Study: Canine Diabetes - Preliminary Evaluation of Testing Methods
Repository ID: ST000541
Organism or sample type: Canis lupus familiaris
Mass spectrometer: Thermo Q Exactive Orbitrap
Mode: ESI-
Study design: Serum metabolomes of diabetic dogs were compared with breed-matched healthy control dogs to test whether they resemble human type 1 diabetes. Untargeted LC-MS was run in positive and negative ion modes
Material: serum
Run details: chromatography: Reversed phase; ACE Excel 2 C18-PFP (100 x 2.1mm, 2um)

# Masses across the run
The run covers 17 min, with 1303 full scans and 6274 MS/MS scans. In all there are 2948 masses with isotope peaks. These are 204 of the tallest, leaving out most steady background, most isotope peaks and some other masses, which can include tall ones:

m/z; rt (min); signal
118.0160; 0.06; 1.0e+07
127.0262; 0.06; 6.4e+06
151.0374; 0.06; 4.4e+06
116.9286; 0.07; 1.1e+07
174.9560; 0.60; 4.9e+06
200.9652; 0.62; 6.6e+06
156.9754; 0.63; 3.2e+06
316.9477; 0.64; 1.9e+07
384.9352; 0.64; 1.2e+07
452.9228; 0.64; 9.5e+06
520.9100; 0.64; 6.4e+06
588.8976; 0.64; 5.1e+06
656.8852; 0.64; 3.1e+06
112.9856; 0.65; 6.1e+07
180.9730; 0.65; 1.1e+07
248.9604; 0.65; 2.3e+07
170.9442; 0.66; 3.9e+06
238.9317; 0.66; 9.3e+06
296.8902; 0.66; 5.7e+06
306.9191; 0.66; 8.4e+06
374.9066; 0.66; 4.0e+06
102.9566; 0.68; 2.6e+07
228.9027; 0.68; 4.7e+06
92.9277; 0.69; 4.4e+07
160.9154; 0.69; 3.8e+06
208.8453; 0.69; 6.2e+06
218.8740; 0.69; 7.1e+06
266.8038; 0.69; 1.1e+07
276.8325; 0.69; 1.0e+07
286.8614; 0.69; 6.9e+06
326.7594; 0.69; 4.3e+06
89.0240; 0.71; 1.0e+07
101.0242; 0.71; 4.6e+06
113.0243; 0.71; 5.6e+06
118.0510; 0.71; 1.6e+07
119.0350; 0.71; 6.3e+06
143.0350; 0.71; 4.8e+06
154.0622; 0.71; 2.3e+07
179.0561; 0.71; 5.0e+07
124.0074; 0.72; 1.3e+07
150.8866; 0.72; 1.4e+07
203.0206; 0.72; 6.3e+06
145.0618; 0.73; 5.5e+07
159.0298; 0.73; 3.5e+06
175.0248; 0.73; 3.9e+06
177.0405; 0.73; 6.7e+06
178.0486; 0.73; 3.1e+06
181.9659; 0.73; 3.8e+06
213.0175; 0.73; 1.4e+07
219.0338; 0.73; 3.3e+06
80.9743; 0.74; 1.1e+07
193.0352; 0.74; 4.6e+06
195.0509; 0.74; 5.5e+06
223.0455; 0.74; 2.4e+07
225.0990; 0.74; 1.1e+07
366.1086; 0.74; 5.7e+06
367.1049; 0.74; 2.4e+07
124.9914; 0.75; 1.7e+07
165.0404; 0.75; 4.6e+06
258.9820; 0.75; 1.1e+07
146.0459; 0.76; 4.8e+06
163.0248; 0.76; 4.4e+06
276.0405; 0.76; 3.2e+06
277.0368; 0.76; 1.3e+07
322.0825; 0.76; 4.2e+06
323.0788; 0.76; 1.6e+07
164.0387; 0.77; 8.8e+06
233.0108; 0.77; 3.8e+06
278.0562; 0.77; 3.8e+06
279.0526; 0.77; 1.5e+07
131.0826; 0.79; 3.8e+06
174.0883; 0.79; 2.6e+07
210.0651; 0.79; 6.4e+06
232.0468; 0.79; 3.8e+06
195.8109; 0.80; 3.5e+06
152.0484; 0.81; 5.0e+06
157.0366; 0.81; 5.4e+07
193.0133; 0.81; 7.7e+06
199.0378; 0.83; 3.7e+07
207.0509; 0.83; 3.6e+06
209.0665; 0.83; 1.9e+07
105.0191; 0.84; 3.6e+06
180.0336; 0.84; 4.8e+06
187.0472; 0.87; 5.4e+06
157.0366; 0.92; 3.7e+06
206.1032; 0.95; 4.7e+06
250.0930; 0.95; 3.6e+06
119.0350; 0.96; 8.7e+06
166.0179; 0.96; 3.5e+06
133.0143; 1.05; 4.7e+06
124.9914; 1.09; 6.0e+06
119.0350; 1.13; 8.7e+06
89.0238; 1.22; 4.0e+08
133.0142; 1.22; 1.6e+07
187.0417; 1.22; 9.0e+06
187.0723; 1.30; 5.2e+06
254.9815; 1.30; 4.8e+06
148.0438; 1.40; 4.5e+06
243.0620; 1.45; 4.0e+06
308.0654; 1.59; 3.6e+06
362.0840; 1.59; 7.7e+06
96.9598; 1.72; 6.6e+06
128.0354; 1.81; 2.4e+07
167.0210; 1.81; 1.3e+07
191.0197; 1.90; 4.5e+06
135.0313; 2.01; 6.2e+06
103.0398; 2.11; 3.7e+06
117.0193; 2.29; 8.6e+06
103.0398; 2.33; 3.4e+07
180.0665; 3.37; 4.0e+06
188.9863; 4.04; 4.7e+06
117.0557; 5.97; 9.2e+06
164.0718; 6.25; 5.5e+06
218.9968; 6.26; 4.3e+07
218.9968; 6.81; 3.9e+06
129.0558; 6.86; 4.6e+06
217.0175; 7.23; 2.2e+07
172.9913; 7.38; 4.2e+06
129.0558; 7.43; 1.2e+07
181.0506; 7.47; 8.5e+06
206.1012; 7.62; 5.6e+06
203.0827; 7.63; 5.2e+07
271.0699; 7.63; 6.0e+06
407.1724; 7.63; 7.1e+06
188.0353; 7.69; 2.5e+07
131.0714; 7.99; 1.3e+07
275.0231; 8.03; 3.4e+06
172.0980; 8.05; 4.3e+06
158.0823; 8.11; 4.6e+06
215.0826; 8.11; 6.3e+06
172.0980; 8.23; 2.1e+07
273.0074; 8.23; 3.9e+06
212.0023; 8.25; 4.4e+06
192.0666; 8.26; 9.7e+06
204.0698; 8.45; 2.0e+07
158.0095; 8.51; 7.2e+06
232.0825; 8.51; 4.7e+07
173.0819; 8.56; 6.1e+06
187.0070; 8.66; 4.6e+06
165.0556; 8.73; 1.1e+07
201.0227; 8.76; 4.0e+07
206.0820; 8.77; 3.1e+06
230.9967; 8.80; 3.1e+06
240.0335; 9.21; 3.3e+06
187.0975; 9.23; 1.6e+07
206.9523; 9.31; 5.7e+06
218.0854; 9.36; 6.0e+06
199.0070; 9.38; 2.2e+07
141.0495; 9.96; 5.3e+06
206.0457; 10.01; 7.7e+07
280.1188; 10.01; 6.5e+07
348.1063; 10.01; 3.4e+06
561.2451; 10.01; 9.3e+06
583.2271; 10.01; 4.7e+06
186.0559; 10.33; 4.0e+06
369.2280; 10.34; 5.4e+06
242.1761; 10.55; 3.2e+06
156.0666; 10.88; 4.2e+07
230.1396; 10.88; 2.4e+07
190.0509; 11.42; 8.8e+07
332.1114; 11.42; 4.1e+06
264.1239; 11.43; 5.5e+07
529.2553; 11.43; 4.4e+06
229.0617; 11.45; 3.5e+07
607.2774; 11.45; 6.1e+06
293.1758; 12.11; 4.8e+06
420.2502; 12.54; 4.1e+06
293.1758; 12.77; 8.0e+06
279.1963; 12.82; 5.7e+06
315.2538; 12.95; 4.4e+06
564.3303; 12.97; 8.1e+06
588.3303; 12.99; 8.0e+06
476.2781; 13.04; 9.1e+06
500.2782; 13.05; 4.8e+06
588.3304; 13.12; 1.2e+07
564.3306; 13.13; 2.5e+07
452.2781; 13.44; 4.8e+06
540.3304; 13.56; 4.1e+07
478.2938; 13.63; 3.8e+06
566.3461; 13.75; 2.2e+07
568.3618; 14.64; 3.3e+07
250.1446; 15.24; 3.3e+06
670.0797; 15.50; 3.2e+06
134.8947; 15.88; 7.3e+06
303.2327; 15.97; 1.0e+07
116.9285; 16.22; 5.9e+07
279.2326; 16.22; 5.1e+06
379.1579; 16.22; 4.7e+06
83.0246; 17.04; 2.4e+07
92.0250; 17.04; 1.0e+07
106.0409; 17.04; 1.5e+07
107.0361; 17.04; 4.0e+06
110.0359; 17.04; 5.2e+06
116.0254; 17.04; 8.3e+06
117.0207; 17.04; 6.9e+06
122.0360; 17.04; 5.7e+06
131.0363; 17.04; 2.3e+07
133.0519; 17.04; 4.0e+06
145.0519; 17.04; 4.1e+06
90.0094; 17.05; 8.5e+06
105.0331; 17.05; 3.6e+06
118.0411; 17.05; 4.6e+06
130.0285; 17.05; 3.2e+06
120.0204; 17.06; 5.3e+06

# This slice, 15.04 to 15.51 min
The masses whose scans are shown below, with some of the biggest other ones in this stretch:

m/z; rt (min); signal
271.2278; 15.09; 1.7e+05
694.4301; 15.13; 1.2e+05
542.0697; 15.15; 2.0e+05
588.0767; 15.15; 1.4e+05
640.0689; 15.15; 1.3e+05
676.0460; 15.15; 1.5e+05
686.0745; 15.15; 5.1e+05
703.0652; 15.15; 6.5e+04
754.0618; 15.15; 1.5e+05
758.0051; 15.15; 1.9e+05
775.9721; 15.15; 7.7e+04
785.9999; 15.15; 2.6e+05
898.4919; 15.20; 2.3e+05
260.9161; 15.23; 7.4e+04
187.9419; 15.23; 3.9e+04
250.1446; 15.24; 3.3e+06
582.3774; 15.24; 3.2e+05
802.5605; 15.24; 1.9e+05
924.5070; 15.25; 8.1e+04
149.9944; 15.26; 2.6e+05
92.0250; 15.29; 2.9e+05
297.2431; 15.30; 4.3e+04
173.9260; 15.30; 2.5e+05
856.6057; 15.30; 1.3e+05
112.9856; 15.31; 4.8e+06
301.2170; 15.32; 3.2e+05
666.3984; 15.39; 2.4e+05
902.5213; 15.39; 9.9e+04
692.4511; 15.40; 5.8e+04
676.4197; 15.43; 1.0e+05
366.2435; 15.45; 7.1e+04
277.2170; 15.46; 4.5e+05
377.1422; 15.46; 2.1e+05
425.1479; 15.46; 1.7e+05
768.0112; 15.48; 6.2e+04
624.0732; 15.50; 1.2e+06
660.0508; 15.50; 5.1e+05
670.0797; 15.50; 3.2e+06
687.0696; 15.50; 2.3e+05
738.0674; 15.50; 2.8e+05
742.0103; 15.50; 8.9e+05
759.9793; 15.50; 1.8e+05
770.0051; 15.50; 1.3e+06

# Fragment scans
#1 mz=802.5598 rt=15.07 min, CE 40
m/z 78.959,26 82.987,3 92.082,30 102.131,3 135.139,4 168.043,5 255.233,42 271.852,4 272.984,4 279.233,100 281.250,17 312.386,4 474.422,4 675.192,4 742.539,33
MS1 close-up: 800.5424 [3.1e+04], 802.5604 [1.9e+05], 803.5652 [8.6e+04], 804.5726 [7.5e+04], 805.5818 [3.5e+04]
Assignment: PC 16:0_18:2, C42H80NO8P, [M+HCOO]-; phosphatidylcholine by its class-specific fragments.
Peak assignments: 78.959 = O3P-; 168.043 = C4H11NO4P-; 255.233 = C16H31O2-; 279.233 = C18H31O2-; 281.250 = C18H33O2-; 742.539 = C41H77NO8P-

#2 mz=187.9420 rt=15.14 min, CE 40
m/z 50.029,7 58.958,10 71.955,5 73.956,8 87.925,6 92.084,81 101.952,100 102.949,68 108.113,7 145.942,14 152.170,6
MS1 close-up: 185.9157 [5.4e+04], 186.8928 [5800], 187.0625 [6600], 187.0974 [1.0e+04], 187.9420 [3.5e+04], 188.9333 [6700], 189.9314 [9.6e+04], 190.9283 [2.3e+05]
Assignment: Reads as inorganic or metal-containing ion. Estimated probability 0.80.

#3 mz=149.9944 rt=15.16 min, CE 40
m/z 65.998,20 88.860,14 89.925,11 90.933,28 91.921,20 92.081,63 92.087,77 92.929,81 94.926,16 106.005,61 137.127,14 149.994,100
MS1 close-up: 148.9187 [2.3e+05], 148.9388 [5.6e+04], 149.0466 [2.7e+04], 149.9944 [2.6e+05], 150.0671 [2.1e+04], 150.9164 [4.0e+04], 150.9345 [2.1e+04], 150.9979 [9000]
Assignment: Reads as inorganic or metal-containing ion. A better scan would help confirm this. Estimated probability 0.78.

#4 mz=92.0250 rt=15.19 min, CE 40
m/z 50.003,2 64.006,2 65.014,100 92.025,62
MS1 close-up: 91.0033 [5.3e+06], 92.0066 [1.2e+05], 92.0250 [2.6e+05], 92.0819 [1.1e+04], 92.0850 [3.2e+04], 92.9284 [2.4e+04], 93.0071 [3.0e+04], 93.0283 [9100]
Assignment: C4H2N3-; most likely C4H3N3 as [M-H]-. No structure assigned. Estimated probability 0.97.
Peak assignments: 65.014 = C3HN2-; 92.025 = C4H2N3- (precursor)

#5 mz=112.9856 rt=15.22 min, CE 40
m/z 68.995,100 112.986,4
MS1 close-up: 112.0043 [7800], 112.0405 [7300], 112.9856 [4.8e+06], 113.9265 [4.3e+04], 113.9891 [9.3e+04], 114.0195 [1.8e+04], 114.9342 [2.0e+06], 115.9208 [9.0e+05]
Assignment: Likely Trifluoroacetic acid, O=C(O)C(F)(F)F (C2HF3O2, [M-H]-). Estimated probability 0.77. Class: Carboxylic acids and derivatives. A better scan would help confirm this.
Structure candidates for C2HF3O2 [M-H]-, most likely first: 0.77 Trifluoroacetic acid, O=C(O)C(F)(F)F; 0.23 none of these
Peak assignments: 68.995 = CF3-; 112.986 = C2F3O2- (precursor)

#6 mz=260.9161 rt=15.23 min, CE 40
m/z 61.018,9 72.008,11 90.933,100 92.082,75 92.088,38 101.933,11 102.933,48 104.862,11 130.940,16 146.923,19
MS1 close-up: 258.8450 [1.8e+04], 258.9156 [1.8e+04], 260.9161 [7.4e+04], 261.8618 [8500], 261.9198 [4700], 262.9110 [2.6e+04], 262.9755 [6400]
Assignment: Reads as inorganic or metal-containing ion. Estimated probability 0.80.

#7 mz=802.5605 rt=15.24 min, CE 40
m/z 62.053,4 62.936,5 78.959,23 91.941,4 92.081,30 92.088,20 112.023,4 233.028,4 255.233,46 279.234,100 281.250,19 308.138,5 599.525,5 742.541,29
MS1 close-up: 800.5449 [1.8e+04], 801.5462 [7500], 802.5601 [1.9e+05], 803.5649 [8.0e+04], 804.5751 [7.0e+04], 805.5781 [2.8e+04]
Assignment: PC 16:0_18:2, C42H80NO8P, [M+HCOO]-; phosphatidylcholine by its class-specific fragments.
Peak assignments: 78.959 = O3P-; 255.233 = C16H31O2-; 279.234 = C18H31O2-; 599.525 = C36H71O6-; 742.541 = C41H77NO8P-

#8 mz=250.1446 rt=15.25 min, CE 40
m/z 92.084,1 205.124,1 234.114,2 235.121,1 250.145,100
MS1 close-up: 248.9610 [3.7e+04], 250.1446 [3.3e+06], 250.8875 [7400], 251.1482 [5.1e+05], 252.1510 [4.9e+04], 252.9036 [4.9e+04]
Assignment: [M-H]- of C14H21NO3; probably 2,6-Di-tert-butyl-4-nitrophenol, CC(C)(C)c1cc([N+](=O)[O-])cc(C(C)(C)C)c1O or a near isomer. Estimated probability 0.74.
Structure candidates for C14H21NO3 [M-H]-, most likely first: 0.50 2,6-Di-tert-butyl-4-nitrophenol, CC(C)(C)c1cc([N+](=O)[O-])cc(C(C)(C)C)c1O; 0.06 2,4-di-tert-butyl-6-nitrophenol, CC(C)(C)c1cc([N+](=O)[O-])c(O)c(C(C)(C)C)c1; 0.44 none of these
Peak assignments: 205.124 = C13H17O2-; 234.114 = C13H16NO3-; 235.121 = C13H17NO3-•; 250.145 = C14H20NO3- (precursor)

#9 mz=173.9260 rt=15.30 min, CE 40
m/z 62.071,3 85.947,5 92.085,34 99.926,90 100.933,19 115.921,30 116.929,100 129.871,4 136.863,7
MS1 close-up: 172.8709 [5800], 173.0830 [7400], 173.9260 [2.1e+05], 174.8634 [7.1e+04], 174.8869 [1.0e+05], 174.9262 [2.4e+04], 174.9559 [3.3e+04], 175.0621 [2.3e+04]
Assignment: Reads as inorganic or metal-containing ion. Estimated probability 0.80.

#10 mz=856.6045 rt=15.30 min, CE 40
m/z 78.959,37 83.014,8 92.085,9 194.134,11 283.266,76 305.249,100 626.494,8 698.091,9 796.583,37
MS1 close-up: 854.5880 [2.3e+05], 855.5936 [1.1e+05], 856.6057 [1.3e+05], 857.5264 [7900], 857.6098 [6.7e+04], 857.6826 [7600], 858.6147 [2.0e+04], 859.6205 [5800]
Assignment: PC 18:0_20:3, C46H86NO8P, [M+HCOO]-; phosphatidylcholine by its class-specific fragments.
Peak assignments: 78.959 = O3P-; 83.014 = C4H3O2-; 305.249 = C20H33O2-

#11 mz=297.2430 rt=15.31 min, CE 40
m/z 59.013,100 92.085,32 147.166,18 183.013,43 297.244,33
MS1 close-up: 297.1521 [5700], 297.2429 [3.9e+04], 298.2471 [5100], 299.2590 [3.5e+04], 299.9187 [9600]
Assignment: Tentative composition C18H33O3-. Possibly formed in the source. Estimated probability 0.89.
Peak assignments: 59.013 = C2H3O2-; 297.244 = C18H33O3- (precursor)

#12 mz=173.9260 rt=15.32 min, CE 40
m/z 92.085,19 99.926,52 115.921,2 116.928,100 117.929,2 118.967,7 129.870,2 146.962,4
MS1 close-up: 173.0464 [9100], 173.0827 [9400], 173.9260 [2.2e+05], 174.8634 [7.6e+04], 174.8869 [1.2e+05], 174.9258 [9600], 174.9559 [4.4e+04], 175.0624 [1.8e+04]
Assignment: Reads as inorganic or metal-containing ion. Estimated probability 0.80.

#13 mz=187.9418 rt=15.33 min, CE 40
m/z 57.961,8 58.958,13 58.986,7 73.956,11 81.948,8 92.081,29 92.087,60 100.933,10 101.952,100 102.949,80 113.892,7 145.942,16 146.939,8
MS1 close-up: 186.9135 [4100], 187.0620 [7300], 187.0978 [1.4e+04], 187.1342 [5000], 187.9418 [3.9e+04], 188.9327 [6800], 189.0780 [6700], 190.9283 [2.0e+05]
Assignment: Reads as inorganic or metal-containing ion. Estimated probability 0.80.

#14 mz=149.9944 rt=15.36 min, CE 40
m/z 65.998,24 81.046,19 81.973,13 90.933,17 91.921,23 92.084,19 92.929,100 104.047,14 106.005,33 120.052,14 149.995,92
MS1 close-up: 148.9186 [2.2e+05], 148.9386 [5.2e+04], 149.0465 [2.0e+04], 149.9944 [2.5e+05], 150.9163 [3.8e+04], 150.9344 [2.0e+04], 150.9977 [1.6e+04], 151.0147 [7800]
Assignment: Reads as inorganic or metal-containing ion. A better scan would help confirm this. Estimated probability 0.78.

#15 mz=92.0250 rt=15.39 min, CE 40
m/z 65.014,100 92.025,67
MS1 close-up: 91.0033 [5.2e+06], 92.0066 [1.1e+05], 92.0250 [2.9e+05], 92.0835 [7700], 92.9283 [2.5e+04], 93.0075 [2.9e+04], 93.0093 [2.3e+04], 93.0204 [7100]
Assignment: C4H2N3-; most likely C4H3N3 as [M-H]-. No structure assigned. Estimated probability 0.99. Class: Organonitrogen compounds.
Structure candidates for C4H3N3 [M-H]-, most likely first: 0.29 2-(aminomethylidene)propanedinitrile, N#CC(C#N)=CN; 0.05 2-aminobut-2-enedinitrile, N#CC=C(N)C#N; 0.04 1H-pyrazole-4-carbonitrile, N#Cc1cn[nH]c1; 0.62 none of these
Peak assignments: 65.014 = C3HN2-; 92.025 = C4H2N3- (precursor)

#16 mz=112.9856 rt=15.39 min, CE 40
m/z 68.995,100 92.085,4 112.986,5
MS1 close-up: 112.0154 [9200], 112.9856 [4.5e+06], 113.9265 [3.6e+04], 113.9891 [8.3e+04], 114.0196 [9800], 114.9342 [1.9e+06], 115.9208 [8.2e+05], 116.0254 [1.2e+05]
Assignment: Likely Trifluoroacetic acid, O=C(O)C(F)(F)F (C2HF3O2, [M-H]-). Estimated probability 0.77. Class: Carboxylic acids and derivatives. A better scan would help confirm this.
Structure candidates for C2HF3O2 [M-H]-, most likely first: 0.77 Trifluoroacetic acid, O=C(O)C(F)(F)F; 0.23 none of these
Peak assignments: 68.995 = CF3-; 112.986 = C2F3O2- (precursor)

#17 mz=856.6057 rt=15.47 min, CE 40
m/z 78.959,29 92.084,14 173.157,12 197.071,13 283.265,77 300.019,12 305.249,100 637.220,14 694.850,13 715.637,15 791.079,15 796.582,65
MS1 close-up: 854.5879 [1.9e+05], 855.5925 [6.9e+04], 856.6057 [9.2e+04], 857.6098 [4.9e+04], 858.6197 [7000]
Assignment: Fragments are those of a phosphatidylcholine. Mass fits PC 18:0_20:3, C46H86NO8P, as [M+HCOO]-.
Peak assignments: 78.959 = O3P-; 283.265 = C18H35O2-; 300.019 = C15H9O5P-•; 305.249 = C20H33O2-

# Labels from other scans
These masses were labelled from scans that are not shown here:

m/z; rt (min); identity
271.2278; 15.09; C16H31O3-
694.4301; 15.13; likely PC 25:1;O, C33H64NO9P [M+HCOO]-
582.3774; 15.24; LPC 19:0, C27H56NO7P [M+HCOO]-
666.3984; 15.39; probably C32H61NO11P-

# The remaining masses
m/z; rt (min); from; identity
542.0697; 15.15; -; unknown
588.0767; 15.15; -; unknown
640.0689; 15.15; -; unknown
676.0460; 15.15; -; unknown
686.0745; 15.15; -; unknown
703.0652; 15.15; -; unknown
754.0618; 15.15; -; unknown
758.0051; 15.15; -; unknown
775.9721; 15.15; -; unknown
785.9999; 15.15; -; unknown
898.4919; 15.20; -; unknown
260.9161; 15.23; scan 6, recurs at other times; probably an inorganic or metal-containing ion (perhaps background, or a peak's tail)
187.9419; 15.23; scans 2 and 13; probably an inorganic or metal-containing ion
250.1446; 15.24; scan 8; likely 2,6-Di-tert-butyl-4-nitrophenol or an isomer, C14H21NO3 [M-H]-, usually a lab contaminant
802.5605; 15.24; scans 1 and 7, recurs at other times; PC 16:0_18:2, C42H80NO8P [M+HCOO]- (perhaps background, or a peak's tail)
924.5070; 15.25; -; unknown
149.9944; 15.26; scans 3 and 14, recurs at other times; probably an inorganic or metal-containing ion (perhaps background, or a peak's tail)
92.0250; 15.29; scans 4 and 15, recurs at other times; probably C4H3N3 [M-H]- (perhaps background, or a peak's tail)
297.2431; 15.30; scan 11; tentatively C18H33O3-
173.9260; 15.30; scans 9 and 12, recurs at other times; probably an inorganic or metal-containing ion (perhaps background, or a peak's tail)
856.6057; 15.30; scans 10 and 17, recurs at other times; PC 18:0_20:3, C46H86NO8P [M+HCOO]- (perhaps background, or a peak's tail)
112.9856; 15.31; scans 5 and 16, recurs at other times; likely Trifluoroacetic acid, C2HF3O2 [M-H]-, usually a lab contaminant (perhaps background, or a peak's tail)
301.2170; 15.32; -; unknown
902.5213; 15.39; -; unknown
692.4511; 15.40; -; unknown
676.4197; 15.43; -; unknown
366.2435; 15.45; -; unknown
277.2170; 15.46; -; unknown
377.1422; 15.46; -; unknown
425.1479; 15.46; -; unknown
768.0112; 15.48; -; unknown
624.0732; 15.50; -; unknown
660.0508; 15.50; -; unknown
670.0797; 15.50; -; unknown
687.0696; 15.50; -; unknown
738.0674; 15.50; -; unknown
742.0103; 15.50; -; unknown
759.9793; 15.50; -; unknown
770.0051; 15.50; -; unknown